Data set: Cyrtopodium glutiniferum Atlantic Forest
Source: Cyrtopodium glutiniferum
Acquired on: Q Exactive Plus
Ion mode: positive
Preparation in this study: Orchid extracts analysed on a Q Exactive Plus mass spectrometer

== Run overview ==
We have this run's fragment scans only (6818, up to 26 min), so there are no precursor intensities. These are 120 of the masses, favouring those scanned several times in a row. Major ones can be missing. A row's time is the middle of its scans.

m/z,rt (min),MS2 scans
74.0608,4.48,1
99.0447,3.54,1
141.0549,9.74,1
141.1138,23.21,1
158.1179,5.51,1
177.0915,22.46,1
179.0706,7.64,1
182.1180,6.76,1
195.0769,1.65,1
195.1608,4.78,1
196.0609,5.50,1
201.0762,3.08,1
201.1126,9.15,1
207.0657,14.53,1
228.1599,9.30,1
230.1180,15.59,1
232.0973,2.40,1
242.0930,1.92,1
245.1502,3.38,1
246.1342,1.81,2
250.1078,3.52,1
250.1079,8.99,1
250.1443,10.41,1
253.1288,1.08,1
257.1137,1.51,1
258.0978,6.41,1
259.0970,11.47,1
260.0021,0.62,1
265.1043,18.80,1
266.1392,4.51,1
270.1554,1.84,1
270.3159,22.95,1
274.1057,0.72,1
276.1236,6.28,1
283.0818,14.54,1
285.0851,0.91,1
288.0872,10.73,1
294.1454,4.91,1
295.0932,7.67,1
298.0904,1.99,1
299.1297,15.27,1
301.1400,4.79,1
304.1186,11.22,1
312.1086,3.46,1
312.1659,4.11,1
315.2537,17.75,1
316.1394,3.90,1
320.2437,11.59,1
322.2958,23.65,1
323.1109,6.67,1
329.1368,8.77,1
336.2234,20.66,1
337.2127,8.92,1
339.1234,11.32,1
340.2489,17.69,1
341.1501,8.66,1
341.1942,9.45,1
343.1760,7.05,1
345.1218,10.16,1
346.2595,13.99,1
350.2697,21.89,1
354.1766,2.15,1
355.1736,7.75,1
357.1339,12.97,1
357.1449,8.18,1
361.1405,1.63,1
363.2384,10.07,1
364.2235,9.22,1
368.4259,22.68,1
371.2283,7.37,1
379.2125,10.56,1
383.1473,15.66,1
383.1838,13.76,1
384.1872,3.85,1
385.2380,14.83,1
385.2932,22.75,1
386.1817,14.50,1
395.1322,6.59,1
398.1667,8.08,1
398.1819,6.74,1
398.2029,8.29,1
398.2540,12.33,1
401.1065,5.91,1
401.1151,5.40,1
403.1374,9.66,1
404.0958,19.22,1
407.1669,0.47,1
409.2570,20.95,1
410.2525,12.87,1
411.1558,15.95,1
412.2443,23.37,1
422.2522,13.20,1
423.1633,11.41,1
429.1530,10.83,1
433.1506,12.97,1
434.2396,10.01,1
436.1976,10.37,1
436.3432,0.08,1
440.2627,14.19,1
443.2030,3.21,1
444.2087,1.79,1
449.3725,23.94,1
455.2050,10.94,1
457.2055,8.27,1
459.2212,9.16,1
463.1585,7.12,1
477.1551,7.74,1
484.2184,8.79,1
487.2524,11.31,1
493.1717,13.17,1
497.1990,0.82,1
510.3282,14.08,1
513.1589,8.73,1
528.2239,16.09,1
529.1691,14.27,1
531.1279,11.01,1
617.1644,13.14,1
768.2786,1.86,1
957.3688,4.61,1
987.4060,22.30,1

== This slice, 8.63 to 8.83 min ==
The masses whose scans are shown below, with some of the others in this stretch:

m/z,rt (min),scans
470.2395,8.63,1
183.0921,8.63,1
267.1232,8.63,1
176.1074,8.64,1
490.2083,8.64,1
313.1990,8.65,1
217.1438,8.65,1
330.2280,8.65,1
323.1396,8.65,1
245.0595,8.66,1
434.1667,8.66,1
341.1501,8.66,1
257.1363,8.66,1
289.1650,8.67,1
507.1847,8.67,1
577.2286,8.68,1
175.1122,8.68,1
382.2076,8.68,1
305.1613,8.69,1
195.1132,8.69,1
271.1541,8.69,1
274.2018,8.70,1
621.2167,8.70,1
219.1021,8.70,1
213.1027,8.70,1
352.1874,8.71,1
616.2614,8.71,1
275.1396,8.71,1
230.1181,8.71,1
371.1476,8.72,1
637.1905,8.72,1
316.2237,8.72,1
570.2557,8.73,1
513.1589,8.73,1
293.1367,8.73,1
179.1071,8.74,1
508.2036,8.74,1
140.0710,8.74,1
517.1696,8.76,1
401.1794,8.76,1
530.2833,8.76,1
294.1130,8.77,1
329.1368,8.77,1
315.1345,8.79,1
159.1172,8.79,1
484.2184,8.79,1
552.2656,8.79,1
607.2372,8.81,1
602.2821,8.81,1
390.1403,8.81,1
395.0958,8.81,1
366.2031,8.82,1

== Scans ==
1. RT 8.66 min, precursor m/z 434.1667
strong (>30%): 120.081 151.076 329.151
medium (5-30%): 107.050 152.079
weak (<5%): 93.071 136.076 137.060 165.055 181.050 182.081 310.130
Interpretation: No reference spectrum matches. No formula scored well. By mass alone: 120.081 C8H10N+, 107.050 C7H7O+. Commonly read as 120.081 (phenylalanine immonium), though other structures fit.

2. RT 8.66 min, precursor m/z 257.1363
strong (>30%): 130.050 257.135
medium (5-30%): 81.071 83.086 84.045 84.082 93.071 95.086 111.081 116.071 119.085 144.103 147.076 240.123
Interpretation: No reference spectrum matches. No formula scored well. By mass alone: 95.086 C7H11+, 93.071 C7H9+, 84.082 C5H10N+, 84.045 C4H6NO+, 83.086 C6H11+, 81.071 C6H9+. Commonly read as 84.082 (lysine or pipecolate immonium), 84.045 (glutamate or glutamine fragment), though other structures fit.

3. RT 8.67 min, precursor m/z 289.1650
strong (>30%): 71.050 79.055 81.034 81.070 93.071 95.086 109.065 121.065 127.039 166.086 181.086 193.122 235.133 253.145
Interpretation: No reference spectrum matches. No formula scored well. Precursor loses 2 H2O to 253.145, 3 H2O to 235.133. By mass alone: 127.039 C6H7O3+, 109.065 C7H9O+, 95.086 C7H11+, 93.071 C7H9+, 81.070 C6H9+, 81.034 C5H5O+, 79.055 C6H7+, 71.050 C4H7O+.

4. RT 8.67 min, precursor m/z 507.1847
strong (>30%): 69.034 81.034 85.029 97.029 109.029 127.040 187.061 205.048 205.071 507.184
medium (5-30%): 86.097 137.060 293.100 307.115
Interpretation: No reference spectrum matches. No formula scored well. By mass alone: 127.040 C6H7O3+, 109.029 C6H5O2+, 97.029 C5H5O2+, 86.097 C5H12N+, 85.029 C4H5O2+, 81.034 C5H5O+.

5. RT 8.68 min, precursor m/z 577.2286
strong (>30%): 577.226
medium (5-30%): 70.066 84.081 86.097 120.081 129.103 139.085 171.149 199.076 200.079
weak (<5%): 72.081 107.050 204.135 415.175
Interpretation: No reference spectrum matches. No formula scored well. By mass alone: 129.103 C6H13N2O+, 120.081 C8H10N+, 107.050 C7H7O+, 86.097 C5H12N+, 84.081 C5H10N+, 72.081 C4H10N+, 70.066 C4H8N+. Commonly read as 120.081 (phenylalanine immonium), 86.097 (leucine or isoleucine immonium), 84.081 (lysine or pipecolate immonium), though other structures fit.

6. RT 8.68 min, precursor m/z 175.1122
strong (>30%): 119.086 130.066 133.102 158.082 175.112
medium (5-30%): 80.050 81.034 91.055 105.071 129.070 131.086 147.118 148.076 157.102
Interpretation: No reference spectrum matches. No formula scored well. Precursor loses H2O to 157.102, CO to 147.118, C2H2O to 133.102, C2H6O to 129.070. By mass alone: 157.102 C12H13+, 147.118 C11H15+, 133.102 C10H13+, 131.086 C10H11+, 130.066 C9H8N+, 129.070 C10H9+, 119.086 C9H11+, 105.071 C8H9+, 91.055 C7H7+, 81.034 C5H5O+. Commonly read as 130.066 (indole methylene), 91.055 (benzyl or tropylium), though other structures fit.

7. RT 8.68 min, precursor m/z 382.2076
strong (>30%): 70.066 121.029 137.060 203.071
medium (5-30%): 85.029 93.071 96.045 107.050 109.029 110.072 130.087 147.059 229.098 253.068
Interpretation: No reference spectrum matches. No formula scored well. By mass alone: 137.060 C8H9O2+, 130.087 C6H12NO2+, 110.072 C5H8N3+, 109.029 C6H5O2+, 107.050 C7H7O+, 96.045 C5H6NO+, 93.071 C7H9+, 85.029 C4H5O2+.

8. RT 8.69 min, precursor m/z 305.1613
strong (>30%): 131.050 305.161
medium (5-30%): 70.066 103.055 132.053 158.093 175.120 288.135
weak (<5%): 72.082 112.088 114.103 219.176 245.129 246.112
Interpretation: [M+H]+ of C15H20N4O3; best candidate, uncertain: N=C(N)NCCCC(NC(=O)C=Cc1ccccc1)C(=O)O. Likely class: Carboxylic acids and derivatives.
Candidates for C15H20N4O3 [M+H]+, with the chance of each:
N=C(N)NCCCC(NC(=O)C=Cc1ccccc1)C(=O)O (0.64)
other (0.36)
Peak assignments:
305.161 = C15H21N4O3+ (precursor)
288.135 = C15H18N3O3+ (NH3 lost)
175.120 = C6H15N4O2+ (C9H6O lost)
158.093 = C6H12N3O2+ (C9H9NO lost)
131.050 = C9H7O+ (C6H14N4O2 lost)
103.055 = C8H7+
70.066 = C4H8N+

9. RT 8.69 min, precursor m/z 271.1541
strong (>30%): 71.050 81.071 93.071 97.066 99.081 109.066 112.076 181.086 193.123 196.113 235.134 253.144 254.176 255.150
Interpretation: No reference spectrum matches. No formula scored well. Precursor loses H2O to 253.144, 2 H2O to 235.134. By mass alone: 112.076 C6H10NO+, 109.066 C7H9O+, 99.081 C6H11O+, 97.066 C6H9O+, 93.071 C7H9+, 81.071 C6H9+, 71.050 C4H7O+.

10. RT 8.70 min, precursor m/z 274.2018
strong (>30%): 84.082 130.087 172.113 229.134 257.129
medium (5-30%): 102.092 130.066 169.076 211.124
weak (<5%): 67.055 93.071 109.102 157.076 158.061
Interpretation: Composition C14H28NO4+; not identified further. This scan alone may not settle the call.
Peak assignments:
172.113 = C12H14N+
67.055 = C5H7+

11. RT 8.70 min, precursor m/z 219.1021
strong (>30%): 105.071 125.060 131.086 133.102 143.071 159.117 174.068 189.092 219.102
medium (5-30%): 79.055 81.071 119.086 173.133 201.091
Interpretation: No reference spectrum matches. No formula scored well. Precursor loses H2O to 201.091, CH2O to 189.092, C3H2O3 to 133.102. By mass alone: 159.117 C12H15+, 133.102 C10H13+, 131.086 C10H11+, 125.060 C7H9O2+, 119.086 C9H11+, 105.071 C8H9+, 81.071 C6H9+, 79.055 C6H7+.

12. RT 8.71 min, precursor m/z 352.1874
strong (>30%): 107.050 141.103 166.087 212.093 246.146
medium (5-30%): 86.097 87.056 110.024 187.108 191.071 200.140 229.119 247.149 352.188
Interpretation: Ion C17H26N3O5+, likely [M+H]+ of C17H25N3O5; structure open. Likely class: Carboxylic acids and derivatives.
Peak assignments:
352.188 = C17H26N3O5+ (precursor)
246.146 = C10H20N3O4+ (C7H6O lost)
229.119 = C10H17N2O4+ (C7H9NO lost)
212.093 = C10H14NO4+ (C7H12N2O lost)
200.140 = C9H18N3O2+ (C8H8O3 lost)
191.071 = C11H11O3+ (C6H15N3O2 lost)
187.108 = C8H15N2O3+ (C9H11NO2 lost)
166.087 = C9H12NO2+ (C8H14N2O3 lost)
141.103 = C7H13N2O+
110.024 = C5H4NO2+
107.050 = C7H7O+
87.056 = C3H7N2O+
86.097 = C5H12N+

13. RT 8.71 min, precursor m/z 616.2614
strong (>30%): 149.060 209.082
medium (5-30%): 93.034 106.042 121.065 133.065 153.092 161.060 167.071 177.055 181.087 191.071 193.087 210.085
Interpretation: Tentatively COc1cc(C=CCO)cc(OC)c1OC(CO)C(O)c1cc(OC)c(OC2OC(CO)C(O)C(O)C2O)c(OC)c1 or a related isomer (C28H38O14, [M+NH4]+).
Peak assignments:
209.082 = C11H13O4+
193.087 = C11H13O3+
191.071 = C11H11O3+
181.087 = C10H13O3+
177.055 = C10H9O3+
167.071 = C9H11O3+
161.060 = C10H9O2+
153.092 = C9H13O2+
149.060 = C9H9O2+
133.065 = C9H9O+
121.065 = C8H9O+
106.042 = C7H6O+•
93.034 = C6H5O+

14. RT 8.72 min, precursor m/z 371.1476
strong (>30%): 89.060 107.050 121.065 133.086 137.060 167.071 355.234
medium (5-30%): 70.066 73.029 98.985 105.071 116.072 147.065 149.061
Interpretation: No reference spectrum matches. No formula scored well. By mass alone: 133.086 C6H13O3+, 121.065 C8H9O+, 116.072 C5H10NO2+, 107.050 C7H7O+, 105.071 C8H9+, 89.060 C4H9O2+, 73.029 C3H5O2+. Commonly read as 133.086 (polyethylene glycol unit), 89.060 (polyethylene glycol unit), though other structures fit.

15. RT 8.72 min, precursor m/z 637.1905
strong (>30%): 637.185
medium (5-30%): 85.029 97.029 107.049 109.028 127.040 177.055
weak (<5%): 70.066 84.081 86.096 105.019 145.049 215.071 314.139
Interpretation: Elutes with scan 13, and together they fit one molecule, C28H38O14, as [M+NH4]+ there and [M+K]+ here. Going by this scan only: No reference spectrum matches. No formula scored well. By mass alone: 127.040 C6H7O3+, 107.049 C7H7O+, 105.019 C3H5O4+, 97.029 C5H5O2+, 86.096 C5H12N+, 85.029 C4H5O2+, 84.081 C5H10N+, 70.066 C4H8N+. Commonly read as 84.081 (lysine or pipecolate immonium), 70.066 (proline immonium), though other structures fit.

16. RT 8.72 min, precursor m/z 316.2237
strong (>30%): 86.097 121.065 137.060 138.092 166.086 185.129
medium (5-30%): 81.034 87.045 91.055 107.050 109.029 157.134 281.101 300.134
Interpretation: Ion C15H30N3O4+, likely [M+H]+ of C15H29N3O4; structure open. This scan alone may not settle the call.
Candidates for C15H29N3O4 [M+H]+, with the chance of each:
Leu-Ala-Leu, CC(C)CC(N)C(=O)NC(C)C(=O)NC(CC(C)C)C(=O)O (0.12)
other (0.88)
Peak assignments:
185.129 = C9H17N2O2+ (C6H13NO2 lost)
166.086 = C9H12NO2+
157.134 = C8H17N2O+ (C7H13NO3 lost)
138.092 = C8H12NO+ (C7H18N2O3 lost)
137.060 = C8H9O2+
121.065 = C8H9O+
109.029 = C6H5O2+
107.050 = C7H7O+
91.055 = C7H7+
87.045 = C4H7O2+
86.097 = C5H12N+
81.034 = C5H5O+

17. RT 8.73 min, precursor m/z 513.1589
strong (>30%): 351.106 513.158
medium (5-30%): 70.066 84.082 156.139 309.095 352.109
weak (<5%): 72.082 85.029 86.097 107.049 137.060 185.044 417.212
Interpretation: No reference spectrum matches. No formula scored well. By mass alone: 107.049 C7H7O+, 86.097 C5H12N+, 85.029 C4H5O2+, 84.082 C5H10N+, 72.082 C4H10N+. Commonly read as 84.082 (lysine or pipecolate immonium), though other structures fit.

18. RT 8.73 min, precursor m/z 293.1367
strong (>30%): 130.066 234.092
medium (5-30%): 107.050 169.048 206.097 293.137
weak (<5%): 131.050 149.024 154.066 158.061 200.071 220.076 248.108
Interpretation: Composition C14H22NaO5+; not identified further. Another ion of the same compound would help confirm this. Much of the strong signal is not assigned to this ion.

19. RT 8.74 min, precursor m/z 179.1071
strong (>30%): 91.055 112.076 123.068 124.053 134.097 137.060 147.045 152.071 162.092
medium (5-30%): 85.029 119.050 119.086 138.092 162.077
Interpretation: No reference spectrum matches. No formula scored well. Precursor loses C3H6 to 137.060, C2H4O2 to 119.086. By mass alone: 138.092 C8H12NO+, 137.060 C8H9O2+, 134.097 C9H12N+, 119.086 C9H11+, 112.076 C6H10NO+, 91.055 C7H7+, 85.029 C4H5O2+. Commonly read as 91.055 (benzyl or tropylium), though other structures fit.

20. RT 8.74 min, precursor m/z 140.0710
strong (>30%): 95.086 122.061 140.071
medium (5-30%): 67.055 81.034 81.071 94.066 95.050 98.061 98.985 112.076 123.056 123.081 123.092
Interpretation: Composition C7H10NO2+; not identified further.
Peak assignments:
140.071 = C7H10NO2+ (precursor)
122.061 = C7H8NO+ (H2O lost)
112.076 = C6H10NO+ (CO lost)
98.061 = C5H8NO+ (C2H2O lost)
95.050 = C6H7O+ (CH3NO lost)
94.066 = C6H8N+ (CH2O2 lost)
81.071 = C6H9+ (CHNO2 lost)
81.034 = C5H5O+ (C2H5NO lost)
67.055 = C5H7+ (C2H3NO2 lost)

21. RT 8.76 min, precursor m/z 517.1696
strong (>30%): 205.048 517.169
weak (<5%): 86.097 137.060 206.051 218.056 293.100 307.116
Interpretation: Ion C24H30NaO11+, likely [M+Na]+ of C24H30O11; structure open.
Peak assignments:
517.169 = C24H30NaO11+ (precursor)
307.116 = C14H20NaO6+
293.100 = C13H18NaO6+
205.048 = C9H10NaO4+

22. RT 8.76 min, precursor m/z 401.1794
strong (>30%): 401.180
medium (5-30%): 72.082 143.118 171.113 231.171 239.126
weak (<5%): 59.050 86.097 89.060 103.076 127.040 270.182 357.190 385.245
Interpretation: Best ion formula, uncertain: C17H30NaO9+. Another ion of the same compound would help confirm this.

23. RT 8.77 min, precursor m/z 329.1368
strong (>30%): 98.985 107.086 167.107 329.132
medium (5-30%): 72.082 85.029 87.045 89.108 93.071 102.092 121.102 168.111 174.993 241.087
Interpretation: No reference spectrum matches. No formula scored well. By mass alone: 121.102 C9H13+, 107.086 C8H11+, 102.092 C5H12NO+, 93.071 C7H9+, 89.108 C4H13N2+, 87.045 C4H7O2+, 85.029 C4H5O2+, 72.082 C4H10N+.

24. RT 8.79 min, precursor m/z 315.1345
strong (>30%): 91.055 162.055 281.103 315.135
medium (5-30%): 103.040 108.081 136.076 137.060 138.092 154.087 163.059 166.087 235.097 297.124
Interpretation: Best ion formula, uncertain: C17H19N2O4+. This scan alone may not settle the call.
Peak assignments:
315.135 = C17H19N2O4+ (precursor)
297.124 = C17H17N2O3+ (H2O lost)
235.097 = C13H15O4+ (C4H4N2 lost)
166.087 = C9H12NO2+ (C8H7NO2 lost)
162.055 = C9H8NO2+ (C8H11NO2 lost)
154.087 = C8H12NO2+ (C9H7NO2 lost)
138.092 = C8H12NO+ (C9H7NO3 lost)
137.060 = C8H9O2+ (C9H10N2O2 lost)
136.076 = C8H10NO+ (C9H9NO3 lost)
108.081 = C7H10N+
103.040 = C4H7O3+
91.055 = C7H7+

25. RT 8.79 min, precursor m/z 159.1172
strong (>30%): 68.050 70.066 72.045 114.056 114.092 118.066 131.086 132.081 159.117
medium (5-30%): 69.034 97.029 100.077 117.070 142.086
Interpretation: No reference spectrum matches. No formula scored well. Precursor loses C2H4 to 131.086, C3H6 to 117.070. By mass alone: 131.086 C10H11+, 117.070 C9H9+.

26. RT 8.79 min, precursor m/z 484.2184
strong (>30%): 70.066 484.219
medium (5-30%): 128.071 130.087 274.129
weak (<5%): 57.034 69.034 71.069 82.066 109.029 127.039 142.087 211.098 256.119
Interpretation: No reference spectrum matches. No formula scored well. By mass alone: 130.087 C6H12NO2+, 128.071 C6H10NO2+.

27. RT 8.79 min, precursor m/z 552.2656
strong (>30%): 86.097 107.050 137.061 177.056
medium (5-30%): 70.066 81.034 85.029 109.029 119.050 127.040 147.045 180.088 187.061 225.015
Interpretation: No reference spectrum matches. Formula candidates: C24H42NO13+, score 0.67. If C24H42NO13+: fragment formulas: 187.061 C8H11O5+, 180.088 C6H14NO5+, 177.056 C10H9O3+, 147.045 C9H7O2+, 137.061 C8H9O2+, 127.040 C6H7O3+, 119.050 C8H7O+, 109.029 C6H5O2+, 107.050 C7H7O+, 85.029 C4H5O2+, 81.034 C5H5O+.

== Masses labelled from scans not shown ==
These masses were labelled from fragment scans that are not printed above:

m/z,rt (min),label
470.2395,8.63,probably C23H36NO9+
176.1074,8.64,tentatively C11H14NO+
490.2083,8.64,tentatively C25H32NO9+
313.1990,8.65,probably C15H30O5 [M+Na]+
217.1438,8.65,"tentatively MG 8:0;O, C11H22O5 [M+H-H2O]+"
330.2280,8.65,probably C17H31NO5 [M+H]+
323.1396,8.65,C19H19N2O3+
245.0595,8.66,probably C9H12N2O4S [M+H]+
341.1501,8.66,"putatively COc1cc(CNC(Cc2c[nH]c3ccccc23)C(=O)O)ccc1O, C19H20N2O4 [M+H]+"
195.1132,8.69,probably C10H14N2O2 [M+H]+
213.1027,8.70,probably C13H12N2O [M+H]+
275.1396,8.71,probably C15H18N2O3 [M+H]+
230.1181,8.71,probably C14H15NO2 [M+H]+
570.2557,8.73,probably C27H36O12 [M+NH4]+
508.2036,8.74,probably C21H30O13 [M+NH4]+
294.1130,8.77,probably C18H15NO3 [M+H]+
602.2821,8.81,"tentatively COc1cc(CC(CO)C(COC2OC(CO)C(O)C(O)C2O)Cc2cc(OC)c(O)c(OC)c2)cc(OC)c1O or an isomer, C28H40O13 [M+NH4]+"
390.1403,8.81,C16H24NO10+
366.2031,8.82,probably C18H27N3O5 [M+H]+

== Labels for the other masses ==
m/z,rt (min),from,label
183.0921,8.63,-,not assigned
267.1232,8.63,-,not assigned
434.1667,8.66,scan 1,not assigned
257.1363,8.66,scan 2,not assigned
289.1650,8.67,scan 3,not assigned
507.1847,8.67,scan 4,not assigned
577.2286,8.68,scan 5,not assigned
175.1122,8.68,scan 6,not assigned
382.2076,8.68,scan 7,not assigned
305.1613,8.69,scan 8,"tentatively N=C(N)NCCCC(NC(=O)C=Cc1ccccc1)C(=O)O, C15H20N4O3 [M+H]+"
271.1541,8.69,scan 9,not assigned
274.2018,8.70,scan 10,probably C14H28NO4+
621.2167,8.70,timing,probably [M+Na]+ of the molecule that gives 616.2614 (C28H38O14)
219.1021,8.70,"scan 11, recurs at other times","not assigned (perhaps background, or a peak's tail)"
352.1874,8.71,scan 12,probably C17H25N3O5 [M+H]+
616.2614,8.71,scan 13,"tentatively COc1cc(C=CCO)cc(OC)c1OC(CO)C(O)c1cc(OC)c(OC2OC(CO)C(O)C(O)C2O)c(OC)c1 or an isomer, C28H38O14 [M+NH4]+"
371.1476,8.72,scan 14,not assigned
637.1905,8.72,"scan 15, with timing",probably [M+K]+ of the molecule that gives 616.2614 (C28H38O14)
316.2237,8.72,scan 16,probably C15H29N3O4 [M+H]+
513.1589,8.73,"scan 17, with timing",probably [M+Na]+ of the molecule that gives 508.2036 (C21H30O13)
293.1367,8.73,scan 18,probably C14H22NaO5+ (the spectrum may be mixed)
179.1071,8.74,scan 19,not assigned
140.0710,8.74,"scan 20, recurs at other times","C7H10NO2+ (perhaps background, or a peak's tail)"
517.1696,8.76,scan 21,probably C24H30O11 [M+Na]+
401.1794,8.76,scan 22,tentatively C17H30NaO9+
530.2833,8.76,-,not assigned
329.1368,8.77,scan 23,not assigned
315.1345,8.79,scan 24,tentatively C17H19N2O4+
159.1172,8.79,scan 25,not assigned
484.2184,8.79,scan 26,not assigned
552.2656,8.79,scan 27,not assigned
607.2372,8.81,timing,probably [M+Na]+ of the molecule that gives 602.2821 (C28H40O13)
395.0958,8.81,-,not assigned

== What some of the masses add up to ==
- At 8.71 min, 3 masses probably come from one molecule, tentatively COc1cc(C=CCO)cc(OC)c1OC(CO)C(O)c1cc(OC)c(OC2OC(CO)C(O)C(O)C2O)c(OC)c1 or an isomer (C28H38O14): 616.2614 [M+NH4]+, 621.2167 [M+Na]+ and 637.1905 [M+K]+.
- At 8.74 min, 2 masses probably come from one molecule, C21H30O13: 508.2036 [M+NH4]+ and 513.1589 [M+Na]+.
- At 8.81 min, 2 masses probably come from one molecule, tentatively COc1cc(CC(CO)C(COC2OC(CO)C(O)C(O)C2O)Cc2cc(OC)c(O)c(OC)c2)cc(OC)c1O or an isomer (C28H40O13): 602.2821 [M+NH4]+ and 607.2372 [M+Na]+.